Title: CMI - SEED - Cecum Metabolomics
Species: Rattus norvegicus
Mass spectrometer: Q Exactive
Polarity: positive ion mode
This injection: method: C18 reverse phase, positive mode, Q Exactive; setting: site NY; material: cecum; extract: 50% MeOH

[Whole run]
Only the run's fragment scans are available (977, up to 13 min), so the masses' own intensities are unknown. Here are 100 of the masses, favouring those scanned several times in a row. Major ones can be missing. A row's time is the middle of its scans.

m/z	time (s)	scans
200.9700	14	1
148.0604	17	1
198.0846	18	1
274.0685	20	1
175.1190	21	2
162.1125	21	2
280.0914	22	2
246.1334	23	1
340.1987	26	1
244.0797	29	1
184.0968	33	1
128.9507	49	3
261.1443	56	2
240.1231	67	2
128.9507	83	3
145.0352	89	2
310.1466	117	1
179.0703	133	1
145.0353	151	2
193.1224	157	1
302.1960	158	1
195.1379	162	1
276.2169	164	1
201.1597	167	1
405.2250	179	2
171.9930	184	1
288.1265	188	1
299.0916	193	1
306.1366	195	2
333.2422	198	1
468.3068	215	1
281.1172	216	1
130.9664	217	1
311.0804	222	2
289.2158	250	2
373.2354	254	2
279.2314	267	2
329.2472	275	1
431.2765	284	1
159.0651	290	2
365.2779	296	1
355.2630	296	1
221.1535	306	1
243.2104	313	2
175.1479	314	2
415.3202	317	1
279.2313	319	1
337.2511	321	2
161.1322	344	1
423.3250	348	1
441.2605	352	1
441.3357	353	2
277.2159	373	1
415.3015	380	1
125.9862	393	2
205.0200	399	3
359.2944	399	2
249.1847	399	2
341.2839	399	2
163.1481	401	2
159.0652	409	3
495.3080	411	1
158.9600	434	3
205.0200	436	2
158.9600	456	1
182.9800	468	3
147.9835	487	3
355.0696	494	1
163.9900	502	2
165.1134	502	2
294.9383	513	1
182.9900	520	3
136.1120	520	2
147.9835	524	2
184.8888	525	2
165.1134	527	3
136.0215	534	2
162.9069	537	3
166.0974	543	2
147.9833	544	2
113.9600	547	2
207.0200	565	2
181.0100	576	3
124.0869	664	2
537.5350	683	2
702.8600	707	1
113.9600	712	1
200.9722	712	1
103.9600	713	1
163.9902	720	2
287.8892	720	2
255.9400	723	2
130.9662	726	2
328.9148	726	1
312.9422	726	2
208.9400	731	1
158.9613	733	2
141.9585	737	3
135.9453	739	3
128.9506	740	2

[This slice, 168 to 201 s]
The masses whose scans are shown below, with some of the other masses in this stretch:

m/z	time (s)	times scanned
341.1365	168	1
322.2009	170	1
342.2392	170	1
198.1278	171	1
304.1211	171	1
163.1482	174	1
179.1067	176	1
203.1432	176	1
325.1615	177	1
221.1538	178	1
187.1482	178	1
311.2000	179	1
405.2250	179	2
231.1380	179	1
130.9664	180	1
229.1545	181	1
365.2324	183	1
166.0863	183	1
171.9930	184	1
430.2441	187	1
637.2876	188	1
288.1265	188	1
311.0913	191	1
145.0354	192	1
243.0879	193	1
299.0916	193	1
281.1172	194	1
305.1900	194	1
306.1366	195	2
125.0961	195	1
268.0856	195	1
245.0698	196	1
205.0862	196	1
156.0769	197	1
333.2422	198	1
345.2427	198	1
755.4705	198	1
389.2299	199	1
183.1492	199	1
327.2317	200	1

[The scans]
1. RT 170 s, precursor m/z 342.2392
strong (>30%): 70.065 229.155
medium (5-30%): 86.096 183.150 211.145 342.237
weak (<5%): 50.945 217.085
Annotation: Putatively diprotin A (C17H31N3O4, [M+H]+): C1CCN(C(=O)C(N)C(C)CC)C1C(=O)NC(C(=O)O)C(C)CC Stereochemistry is not determined.
Peak formulas, by exact mass: 70.065 C4H8N+ | 86.096 C5H12N+ | 183.150 C10H19N2O+ | 211.145 C11H19N2O2+ | 229.155 C11H21N2O3+ | 342.237 C17H32N3O4+ precursor

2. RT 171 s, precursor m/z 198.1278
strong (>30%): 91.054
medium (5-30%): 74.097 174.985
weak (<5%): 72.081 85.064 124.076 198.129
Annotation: Ion formula C14H16N+; adduct and structure open. Confidence 1.00. Likely class: Benzene and substituted derivatives.
Peak formulas, by exact mass: 72.081 C4H10N+ | 91.054 C7H7+ | 198.129 C14H16N+ precursor

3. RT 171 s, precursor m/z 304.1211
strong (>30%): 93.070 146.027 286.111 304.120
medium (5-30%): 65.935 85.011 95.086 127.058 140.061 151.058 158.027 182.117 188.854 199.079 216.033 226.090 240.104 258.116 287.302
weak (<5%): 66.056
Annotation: Ion formula C13H22NO5S+; adduct and structure open. Confidence 0.99.
Peak formulas, by exact mass: 85.011 C4H5S+ | 93.070 C7H9+ | 95.086 C7H11+ | 127.058 C7H11S+ | 146.027 C5H8NO2S+ | 151.058 C9H11S+ | 158.027 C6H8NO2S+ | 182.117 C10H16NO2+ | 199.079 C10H15O2S+ | 216.033 C8H10NO4S+ (C5H12O lost) | 226.090 C11H16NO2S+ (C2H6O3 lost) | 240.104 C12H18NO2S+ (CH2O2 + H2O lost) | 258.116 C12H20NO3S+ (CH2O2 lost) | 286.111 C13H20NO4S+ (H2O lost) | 304.120 C13H22NO5S+ precursor

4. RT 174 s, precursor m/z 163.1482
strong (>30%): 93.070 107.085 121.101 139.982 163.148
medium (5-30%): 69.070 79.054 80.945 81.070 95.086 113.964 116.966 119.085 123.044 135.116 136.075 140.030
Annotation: Ion formula C12H19+; adduct and structure open. Confidence 1.00.
Peak formulas, by exact mass: 69.070 C5H9+ (C7H10 lost) | 79.054 C6H7+ (C6H12 lost) | 81.070 C6H9+ (C6H10 lost) | 93.070 C7H9+ (C5H10 lost) | 95.086 C7H11+ (C5H8 lost) | 107.085 C8H11+ (C4H8 lost) | 119.085 C9H11+ (C3H8 lost) | 121.101 C9H13+ (C3H6 lost) | 135.116 C10H15+ (C2H4 lost) | 163.148 C12H19+ precursor

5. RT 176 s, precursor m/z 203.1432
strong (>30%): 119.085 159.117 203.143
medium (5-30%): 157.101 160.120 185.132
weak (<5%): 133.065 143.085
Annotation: Ion formula C14H19O+; adduct and structure open. Possibly formed in the source. Confidence 0.99.
Peak formulas, by exact mass: 119.085 C9H11+ (C5H8O lost) | 157.101 C12H13+ (C2H6O lost) | 159.117 C12H15+ (C2H4O lost) | 185.132 C14H17+ (H2O lost) | 203.143 C14H19O+ precursor

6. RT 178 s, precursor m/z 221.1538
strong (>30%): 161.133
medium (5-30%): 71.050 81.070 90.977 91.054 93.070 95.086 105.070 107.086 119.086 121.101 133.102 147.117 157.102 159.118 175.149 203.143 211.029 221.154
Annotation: Likely formula C14H20O2 ([M+H]+, ion C14H21O2+). Confidence 0.82.
Peak formulas, by exact mass: 71.050 C4H7O+ | 81.070 C6H9+ | 91.054 C7H7+ | 93.070 C7H9+ | 95.086 C7H11+ | 105.070 C8H9+ | 107.086 C8H11+ | 119.086 C9H11+ | 121.101 C9H13+ | 133.102 C10H13+ (C4H8O2 lost) | 147.117 C11H15+ (C3H6O2 lost) | 157.102 C12H13+ | 159.118 C12H15+ (C2H6O2 lost) | 161.133 C12H17+ (C2H4O2 lost) | 175.149 C13H19+ (CH2O2 lost) | 203.143 C14H19O+ (H2O lost) | 221.154 C14H21O2+ precursor

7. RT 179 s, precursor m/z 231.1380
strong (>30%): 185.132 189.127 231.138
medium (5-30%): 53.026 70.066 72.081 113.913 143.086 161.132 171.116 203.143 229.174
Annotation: Ion formula C15H19O2+; adduct and structure open. Confidence 1.00.
Peak formulas, by exact mass: 143.086 C11H11+ (C4H8O2 lost) | 161.132 C12H17+ (C3H2O2 lost) | 171.116 C13H15+ (C2H4O2 lost) | 185.132 C14H17+ (CH2O2 lost) | 189.127 C13H17O+ (C2H2O lost) | 203.143 C14H19O+ (CO lost) | 231.138 C15H19O2+ precursor

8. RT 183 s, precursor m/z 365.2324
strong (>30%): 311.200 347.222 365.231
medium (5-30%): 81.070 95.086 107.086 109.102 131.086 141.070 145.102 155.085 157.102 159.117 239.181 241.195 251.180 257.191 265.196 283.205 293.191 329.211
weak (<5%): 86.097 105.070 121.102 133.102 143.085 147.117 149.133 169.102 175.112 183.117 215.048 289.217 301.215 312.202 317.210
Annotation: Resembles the [M+H]+ spectrum of a known compound (CC(CCC(=O)O)C1CCC2C3C(=O)C(O)C4CC(O)CCC4(C)C3CCC12C, m/z 407.2792); the precursor differs by -C3H6. That gives C21H32O5 ([M+H]+). The scaffold is a hypothesis.
Peak formulas, by exact mass: 81.070 C6H9+ | 95.086 C7H11+ | 105.070 C8H9+ | 107.086 C8H11+ | 109.102 C8H13+ | 121.102 C9H13+ | 131.086 C10H11+ | 133.102 C10H13+ | 141.070 C11H9+ | 143.085 C11H11+ | 145.102 C11H13+ | 147.117 C11H15+ | 149.133 C11H17+ | 155.085 C12H11+ | 157.102 C12H13+ | 159.117 C12H15+ | 169.102 C13H13+ | 175.112 C12H15O+ | 183.117 C14H15+ | 251.180 C19H23+ | 283.205 C20H27O+ | 293.191 C21H25O+ | 301.215 C20H29O2+ (CH2O2 + H2O lost) | 311.200 C21H27O2+ (3 H2O lost) | 329.211 C21H29O3+ (2 H2O lost) | 347.222 C21H31O4+ (H2O lost) | 365.231 C21H33O5+ precursor

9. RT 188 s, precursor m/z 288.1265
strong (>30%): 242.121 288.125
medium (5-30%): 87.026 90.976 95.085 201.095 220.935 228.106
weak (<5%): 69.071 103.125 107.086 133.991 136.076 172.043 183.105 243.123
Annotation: Ion formula C13H22NO4S+; adduct and structure open. Confidence 0.91. Likely class: Carboxylic acids and derivatives.
Peak formulas, by exact mass: 87.026 C4H7S+ | 95.085 C7H11+ | 172.043 C7H10NO2S+ | 201.095 C10H17O2S+ (C3H5NO2 lost) | 228.106 C11H18NO2S+ (C2H4O2 lost) | 242.121 C12H20NO2S+ (CH2O2 lost) | 288.125 C13H22NO4S+ precursor

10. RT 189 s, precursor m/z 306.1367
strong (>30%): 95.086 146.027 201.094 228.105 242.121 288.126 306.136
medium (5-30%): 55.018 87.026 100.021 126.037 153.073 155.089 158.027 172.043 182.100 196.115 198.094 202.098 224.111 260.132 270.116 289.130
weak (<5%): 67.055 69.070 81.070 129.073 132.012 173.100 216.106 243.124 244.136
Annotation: Likely formula C13H23NO5S ([M+H]+, ion C13H24NO5S+). Confidence 0.97. Likely class: Carboxylic acids and derivatives.
Peak formulas, by exact mass: 55.018 C3H3O+ | 67.055 C5H7+ | 69.070 C5H9+ | 87.026 C4H7S+ | 95.086 C7H11+ | 100.021 C4H6NS+ | 126.037 C6H8NS+ | 146.027 C5H8NO2S+ | 153.073 C9H13S+ | 155.089 C9H15S+ | 158.027 C6H8NO2S+ | 172.043 C7H10NO2S+ | 182.100 C10H16NS+ | 196.115 C11H18NS+ | 198.094 C10H16NOS+ | 201.094 C10H17O2S+ | 216.106 C10H18NO2S+ (C3H6O3 lost) | 224.111 C12H18NOS+ | 228.105 C11H18NO2S+ (C2H6O3 lost) | 242.121 C12H20NO2S+ (CH2O2 + H2O lost) | 260.132 C12H22NO3S+ (CH2O2 lost) | 270.116 C13H20NO3S+ (2 H2O lost) | 288.126 C13H22NO4S+ (H2O lost) | 306.136 C13H24NO5S+ precursor

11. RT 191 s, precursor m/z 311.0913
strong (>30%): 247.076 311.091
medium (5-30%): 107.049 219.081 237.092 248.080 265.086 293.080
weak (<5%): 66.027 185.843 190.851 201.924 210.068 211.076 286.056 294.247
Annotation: Likely formula C18H14O5 ([M+H]+, ion C18H15O5+). Confidence 0.96.
Peak formulas, by exact mass: 107.049 C7H7O+ | 211.076 C14H11O2+ | 219.081 C16H11O+ (C2H4O4 lost) | 237.092 C16H13O2+ (C2H2O3 lost) | 247.076 C17H11O2+ (CH2O2 + H2O lost) | 265.086 C17H13O3+ (CH2O2 lost) | 293.080 C18H13O4+ (H2O lost) | 311.091 C18H15O5+ precursor

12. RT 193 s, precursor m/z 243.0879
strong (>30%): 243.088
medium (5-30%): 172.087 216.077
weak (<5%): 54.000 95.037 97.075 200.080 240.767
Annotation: lumichrome, Cc1cc2nc3[nH]c(=O)[nH]c(=O)c3nc2cc1C; C12H10N4O2, [M+H]+. No standard was run. Confidence 0.93. Likely class: Pteridines and derivatives.
Ranked candidates for C12H10N4O2 [M+H]+: lumichrome, Cc1cc2nc3[nH]c(=O)[nH]c(=O)c3nc2cc1C, p=93% | other, p=7%
Peak formulas, by exact mass: 172.087 C10H10N3+ (C2HNO2 lost) | 216.077 C11H10N3O2+ (HCN lost) | 243.088 C12H11N4O2+ precursor

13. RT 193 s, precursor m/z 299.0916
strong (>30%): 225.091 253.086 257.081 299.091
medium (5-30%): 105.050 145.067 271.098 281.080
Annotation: Ion formula C17H15O5+; adduct and structure open. Confidence 1.00.
Peak formulas, by exact mass: 225.091 C15H13O2+ (C2H2O3 lost) | 253.086 C16H13O3+ (CH2O2 lost) | 257.081 C15H13O4+ (C2H2O lost) | 281.080 C17H13O4+ (H2O lost) | 299.091 C17H15O5+ precursor

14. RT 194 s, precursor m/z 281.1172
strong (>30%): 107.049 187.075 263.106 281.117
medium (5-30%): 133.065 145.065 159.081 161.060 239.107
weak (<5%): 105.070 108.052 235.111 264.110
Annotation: Ion formula C18H17O3+; adduct and structure open. Confidence 1.00.
Peak formulas, by exact mass: 107.049 C7H7O+ | 133.065 C9H9O+ | 145.065 C10H9O+ | 159.081 C11H11O+ | 161.060 C10H9O2+ | 187.075 C12H11O2+ (C6H6O lost) | 239.107 C16H15O2+ (C2H2O lost) | 263.106 C18H15O2+ (H2O lost) | 281.117 C18H17O3+ precursor

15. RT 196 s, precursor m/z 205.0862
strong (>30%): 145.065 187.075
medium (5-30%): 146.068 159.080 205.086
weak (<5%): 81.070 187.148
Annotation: Ion formula C12H13O3+; adduct and structure open. Confidence 1.00.
Peak formulas, by exact mass: 145.065 C10H9O+ (C2H4O2 lost) | 159.080 C11H11O+ (CH2O2 lost) | 187.075 C12H11O2+ (H2O lost) | 205.086 C12H13O3+ precursor

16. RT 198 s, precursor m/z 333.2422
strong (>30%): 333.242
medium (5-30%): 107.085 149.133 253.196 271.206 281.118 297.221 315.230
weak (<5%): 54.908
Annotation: Ion formula C21H33O3+; adduct and structure open. Confidence 0.99.
Ranked candidates: 17beta-Hydroxyandrost-5-en-3-one ethylene acetal, CC12CCC3(CC1=CCC1C2CCC2(C)C(O)CCC12)OCCO3 as [M+H]+, p=16% | 17alpha-hydroxypregnenolone, CC(=O)C1(O)CCC2C3CC=C4CC(O)CCC4(C)C3CCC21C as [M+H]+, p=15% | CC1OCC23C(O)CC4C(CCC5CC(O)CCC54C)C2(O)CCC13 as [M+H-H2O]+, p=8% | CC12CCC(=O)CC1CCC1C2CCC2(C)C1CCC21OCCO1 as [M+H]+, p=5% | other, p=56%
Peak formulas, by exact mass: 107.085 C8H11+ | 149.133 C11H17+ | 253.196 C19H25+ | 271.206 C19H27O+ (C2H6O2 lost) | 297.221 C21H29O+ (2 H2O lost) | 333.242 C21H33O3+ precursor

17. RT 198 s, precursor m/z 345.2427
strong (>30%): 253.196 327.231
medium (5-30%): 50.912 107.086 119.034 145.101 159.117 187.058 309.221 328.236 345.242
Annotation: Ion formula C22H33O3+; adduct and structure open. Confidence 0.99. Likely class: Steroids and steroid derivatives.
Peak formulas, by exact mass: 107.086 C8H11+ | 145.101 C11H13+ | 159.117 C12H15+ | 253.196 C19H25+ (C3H8O3 lost) | 309.221 C22H29O+ (2 H2O lost) | 327.231 C22H31O2+ (H2O lost) | 345.242 C22H33O3+ precursor

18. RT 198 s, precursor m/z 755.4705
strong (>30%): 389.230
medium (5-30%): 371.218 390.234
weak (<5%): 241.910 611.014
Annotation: Ion formula C42H68NaO10+; adduct and structure open. Confidence 0.95. Likely class: Fatty Acyls.
Peak formulas, by exact mass: 371.218 C21H32NaO4+ | 389.230 C21H34NaO5+

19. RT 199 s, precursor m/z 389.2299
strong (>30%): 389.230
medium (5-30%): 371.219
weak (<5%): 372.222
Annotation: [M+Na]+ of C21H34O5; best candidate, uncertain: Arbaprostil, CCCCCC(C)(O)C=CC1C(O)CC(=O)C1CC=CCCCC(=O)O. Confidence 0.65.
Ranked candidates for C21H34O5 [M+Na]+: Arbaprostil, CCCCCC(C)(O)C=CC1C(O)CC(=O)C1CC=CCCCC(=O)O, p=65% | Prostaglandin E2 methyl ester, CCCCCC(O)C=CC1C(O)CC(=O)C1CC=CCCCC(=O)OC, p=4% | CCCCCC(O)C=CC1C(CCCCCCC(=O)O)=C(C=O)CC1O, p=3% | other, p=28%
Peak formulas, by exact mass: 371.219 C21H32NaO4+ (H2O lost) | 389.230 C21H34NaO5+ precursor

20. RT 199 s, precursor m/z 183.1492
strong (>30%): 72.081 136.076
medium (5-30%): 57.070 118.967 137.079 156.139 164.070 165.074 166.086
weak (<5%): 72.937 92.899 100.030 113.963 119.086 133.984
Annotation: Ion formula C10H19N2O+; adduct and structure open. Confidence 0.98.
Peak formulas, by exact mass: 57.070 C4H9+ | 72.081 C4H10N+ | 156.139 C9H18NO+ (HCN lost)

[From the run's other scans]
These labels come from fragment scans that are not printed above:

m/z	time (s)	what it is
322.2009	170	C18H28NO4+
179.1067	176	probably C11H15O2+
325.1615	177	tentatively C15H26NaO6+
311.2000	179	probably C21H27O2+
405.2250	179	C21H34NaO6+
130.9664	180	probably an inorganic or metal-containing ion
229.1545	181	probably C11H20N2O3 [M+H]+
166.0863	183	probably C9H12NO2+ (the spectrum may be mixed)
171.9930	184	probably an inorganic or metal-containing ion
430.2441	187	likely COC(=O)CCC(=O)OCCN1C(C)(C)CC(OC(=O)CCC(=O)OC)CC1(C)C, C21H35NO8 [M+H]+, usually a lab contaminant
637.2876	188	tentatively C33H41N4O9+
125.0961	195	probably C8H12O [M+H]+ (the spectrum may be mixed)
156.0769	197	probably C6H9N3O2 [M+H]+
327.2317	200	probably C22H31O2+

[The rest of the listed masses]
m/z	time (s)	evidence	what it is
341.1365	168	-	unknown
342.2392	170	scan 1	putatively diprotin A or an isomer, C17H31N3O4 [M+H]+
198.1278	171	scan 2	C14H16N+
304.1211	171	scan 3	C13H22NO5S+
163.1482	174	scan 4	C12H19+
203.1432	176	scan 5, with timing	probably [M+H-H2O]+ of the molecule that gives 221.1538 (C14H20O2)
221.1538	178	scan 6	probably C14H20O2 [M+H]+
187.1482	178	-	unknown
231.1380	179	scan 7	C15H19O2+
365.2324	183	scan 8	probably C21H32O5 [M+H]+
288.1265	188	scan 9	C13H22NO4S+
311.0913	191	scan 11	probably C18H14O5 [M+H]+
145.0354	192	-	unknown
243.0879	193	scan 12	lumichrome, C12H10N4O2 [M+H]+
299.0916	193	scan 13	C17H15O5+
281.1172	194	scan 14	C18H17O3+
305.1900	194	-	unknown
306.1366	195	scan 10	probably C13H23NO5S [M+H]+
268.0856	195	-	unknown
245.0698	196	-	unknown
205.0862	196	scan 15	C12H13O3+
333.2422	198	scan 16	C21H33O3+
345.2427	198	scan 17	C22H33O3+
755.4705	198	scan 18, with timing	probably [2M+Na]+ of the molecule that gives 389.2299 (tentatively Arbaprostil)
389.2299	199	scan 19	tentatively Arbaprostil, C21H34O5 [M+Na]+
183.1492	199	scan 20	C10H19N2O+

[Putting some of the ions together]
- At 178 s, 2 masses probably come from one molecule, C14H20O2: 221.1538 [M+H]+ and 203.1432 [M+H-H2O]+.
- At 199 s, 2 masses probably come from one molecule, tentatively Arbaprostil (C21H34O5): 389.2299 [M+Na]+ and 755.4705 [2M+Na]+.